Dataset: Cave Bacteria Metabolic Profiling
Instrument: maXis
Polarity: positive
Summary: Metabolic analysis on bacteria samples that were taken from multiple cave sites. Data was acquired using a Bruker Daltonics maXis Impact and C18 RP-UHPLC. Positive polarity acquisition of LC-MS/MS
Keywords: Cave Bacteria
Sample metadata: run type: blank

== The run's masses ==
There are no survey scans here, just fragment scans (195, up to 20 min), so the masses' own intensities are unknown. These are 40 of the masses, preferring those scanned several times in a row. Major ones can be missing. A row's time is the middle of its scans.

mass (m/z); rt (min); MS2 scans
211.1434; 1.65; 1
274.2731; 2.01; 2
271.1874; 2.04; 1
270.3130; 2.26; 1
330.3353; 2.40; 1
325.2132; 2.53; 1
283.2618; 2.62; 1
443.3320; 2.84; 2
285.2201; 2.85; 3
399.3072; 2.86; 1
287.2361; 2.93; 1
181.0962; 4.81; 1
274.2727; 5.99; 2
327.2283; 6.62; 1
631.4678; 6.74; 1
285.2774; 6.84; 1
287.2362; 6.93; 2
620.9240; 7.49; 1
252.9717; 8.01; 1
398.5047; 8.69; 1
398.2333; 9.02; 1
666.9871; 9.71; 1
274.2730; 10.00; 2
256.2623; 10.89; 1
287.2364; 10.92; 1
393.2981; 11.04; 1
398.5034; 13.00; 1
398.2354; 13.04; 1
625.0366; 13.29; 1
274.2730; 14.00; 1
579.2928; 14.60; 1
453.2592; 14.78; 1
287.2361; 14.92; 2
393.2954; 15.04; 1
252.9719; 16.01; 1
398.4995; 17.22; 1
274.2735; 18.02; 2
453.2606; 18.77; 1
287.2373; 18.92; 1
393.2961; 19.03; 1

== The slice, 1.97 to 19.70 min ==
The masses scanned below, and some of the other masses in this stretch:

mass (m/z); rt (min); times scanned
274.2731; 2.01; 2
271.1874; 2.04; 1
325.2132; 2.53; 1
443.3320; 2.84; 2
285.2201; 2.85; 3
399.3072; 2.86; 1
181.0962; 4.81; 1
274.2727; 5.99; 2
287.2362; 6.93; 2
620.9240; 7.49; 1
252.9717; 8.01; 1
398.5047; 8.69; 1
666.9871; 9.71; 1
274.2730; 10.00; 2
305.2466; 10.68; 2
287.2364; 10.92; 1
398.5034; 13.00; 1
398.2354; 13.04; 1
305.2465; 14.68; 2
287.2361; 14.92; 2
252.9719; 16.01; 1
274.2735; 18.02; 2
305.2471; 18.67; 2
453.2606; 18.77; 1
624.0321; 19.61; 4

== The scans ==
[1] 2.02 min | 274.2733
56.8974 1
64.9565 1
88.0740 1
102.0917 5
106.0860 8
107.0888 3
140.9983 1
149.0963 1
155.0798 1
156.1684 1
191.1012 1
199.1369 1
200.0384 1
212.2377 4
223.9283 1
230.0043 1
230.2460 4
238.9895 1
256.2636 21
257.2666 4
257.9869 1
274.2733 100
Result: The ion is C16H36NO2+. Estimated probability 0.94.
Structure candidates, most likely first: 0.24 Palmitic acid, CCCCCCCCCCCCCCCC(=O)O as [M+NH4]+; 0.13 Lauryldiethanolamine, CCCCCCCCCCCCN(CCO)CCO as [M+H]+; 0.63 something else
Peaks: 274.2733 C16H36NO2+ precursor; 256.2636 C16H34NO+; 230.2460 C14H32NO+; 212.2377 C14H30N+; 106.0860 C4H12NO2+; 102.0917 C5H12NO+; 88.0740 C4H10NO+

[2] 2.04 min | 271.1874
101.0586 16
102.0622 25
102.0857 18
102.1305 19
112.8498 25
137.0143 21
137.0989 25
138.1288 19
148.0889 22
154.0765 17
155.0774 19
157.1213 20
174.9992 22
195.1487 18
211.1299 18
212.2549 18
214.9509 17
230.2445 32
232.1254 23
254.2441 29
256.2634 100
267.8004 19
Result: Low-mass fragments fit 138.1288 C9H16N+.

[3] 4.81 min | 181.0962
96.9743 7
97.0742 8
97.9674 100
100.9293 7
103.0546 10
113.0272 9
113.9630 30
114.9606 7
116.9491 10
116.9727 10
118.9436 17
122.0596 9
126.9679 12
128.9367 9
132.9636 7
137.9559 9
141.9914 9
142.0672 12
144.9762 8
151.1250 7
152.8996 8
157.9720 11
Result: Not annotated.

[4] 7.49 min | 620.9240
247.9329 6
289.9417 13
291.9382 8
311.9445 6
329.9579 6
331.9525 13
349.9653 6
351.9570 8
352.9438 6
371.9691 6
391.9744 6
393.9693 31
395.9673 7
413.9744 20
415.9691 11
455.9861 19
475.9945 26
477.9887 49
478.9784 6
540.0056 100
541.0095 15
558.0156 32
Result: Reads as inorganic or metal-containing ion. Estimated probability 0.80.

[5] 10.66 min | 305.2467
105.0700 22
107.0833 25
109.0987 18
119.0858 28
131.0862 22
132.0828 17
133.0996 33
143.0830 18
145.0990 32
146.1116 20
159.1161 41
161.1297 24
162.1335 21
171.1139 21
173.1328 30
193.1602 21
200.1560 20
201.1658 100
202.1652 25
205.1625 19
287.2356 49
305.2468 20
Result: The ion is C20H33O2+. Estimated probability 1.00.
Peaks: 305.2468 C20H33O2+ precursor; 287.2356 C20H31O+; 201.1658 C15H21+; 193.1602 C13H21O+; 173.1328 C13H17+; 159.1161 C12H15+; 133.0996 C10H13+; 131.0862 C10H11+; 119.0858 C9H11+; 105.0700 C8H9+

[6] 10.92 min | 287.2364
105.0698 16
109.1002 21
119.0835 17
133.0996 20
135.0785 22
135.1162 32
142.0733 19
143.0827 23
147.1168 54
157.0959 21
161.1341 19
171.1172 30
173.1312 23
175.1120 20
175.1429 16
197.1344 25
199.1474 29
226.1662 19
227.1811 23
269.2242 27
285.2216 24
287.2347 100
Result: The ion is C20H31O+. Estimated probability 0.99.
Peaks: 287.2347 C20H31O+ precursor; 269.2242 C20H29+; 227.1811 C17H23+; 199.1474 C15H19+; 175.1120 C12H15O+; 173.1312 C13H17+; 171.1172 C13H15+; 161.1341 C12H17+; 147.1168 C11H15+; 135.1162 C10H15+; 133.0996 C10H13+; 109.1002 C8H13+; 105.0698 C8H9+

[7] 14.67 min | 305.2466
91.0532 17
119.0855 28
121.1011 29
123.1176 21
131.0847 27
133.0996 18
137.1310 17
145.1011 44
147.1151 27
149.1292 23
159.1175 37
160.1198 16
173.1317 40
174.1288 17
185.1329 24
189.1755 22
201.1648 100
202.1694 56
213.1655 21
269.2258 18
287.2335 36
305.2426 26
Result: The ion is C20H33O2+. Estimated probability 0.99.
Peaks: 269.2258 C20H29+; 201.1648 C15H21+; 173.1317 C13H17+; 159.1175 C12H15+; 147.1151 C11H15+; 145.1011 C11H13+; 137.1310 C10H17+; 133.0996 C10H13+; 131.0847 C10H11+; 123.1176 C9H15+; 121.1011 C9H13+; 119.0855 C9H11+; 91.0532 C7H7+

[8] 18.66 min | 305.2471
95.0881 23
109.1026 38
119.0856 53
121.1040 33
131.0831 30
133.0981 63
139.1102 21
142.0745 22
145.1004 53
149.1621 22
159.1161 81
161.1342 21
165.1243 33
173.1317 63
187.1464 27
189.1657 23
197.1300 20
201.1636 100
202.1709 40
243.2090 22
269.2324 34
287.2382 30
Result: The ion is C20H33O2+. Estimated probability 0.99.
Peaks: 287.2382 C20H31O+; 243.2090 C18H27+; 201.1636 C15H21+; 189.1657 C14H21+; 187.1464 C14H19+; 173.1317 C13H17+; 161.1342 C12H17+; 159.1161 C12H15+; 145.1004 C11H13+; 139.1102 C9H15O+; 119.0856 C9H11+; 109.1026 C8H13+

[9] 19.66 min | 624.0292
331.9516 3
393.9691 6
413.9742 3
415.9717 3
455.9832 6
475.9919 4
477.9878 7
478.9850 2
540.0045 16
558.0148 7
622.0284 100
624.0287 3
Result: Reads as inorganic or metal-containing ion. Estimated probability 0.80.

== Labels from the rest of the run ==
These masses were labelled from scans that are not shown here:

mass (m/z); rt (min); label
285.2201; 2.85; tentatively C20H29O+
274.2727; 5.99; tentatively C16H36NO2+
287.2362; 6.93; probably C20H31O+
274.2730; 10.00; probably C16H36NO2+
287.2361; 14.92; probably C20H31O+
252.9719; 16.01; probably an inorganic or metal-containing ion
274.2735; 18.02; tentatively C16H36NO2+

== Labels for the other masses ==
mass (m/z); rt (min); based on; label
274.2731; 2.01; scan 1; C16H36NO2+
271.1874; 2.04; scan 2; unassigned
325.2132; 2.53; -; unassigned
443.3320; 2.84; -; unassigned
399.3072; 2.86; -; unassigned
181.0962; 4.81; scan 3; unassigned
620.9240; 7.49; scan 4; probably an inorganic or metal-containing ion
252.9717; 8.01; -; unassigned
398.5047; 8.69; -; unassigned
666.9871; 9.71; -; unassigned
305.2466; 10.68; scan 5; C20H33O2+
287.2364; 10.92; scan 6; C20H31O+
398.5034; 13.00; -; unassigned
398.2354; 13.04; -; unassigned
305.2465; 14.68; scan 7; C20H33O2+
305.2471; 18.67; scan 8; C20H33O2+
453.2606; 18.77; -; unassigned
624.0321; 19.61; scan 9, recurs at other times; probably an inorganic or metal-containing ion (perhaps background, or a peak's tail)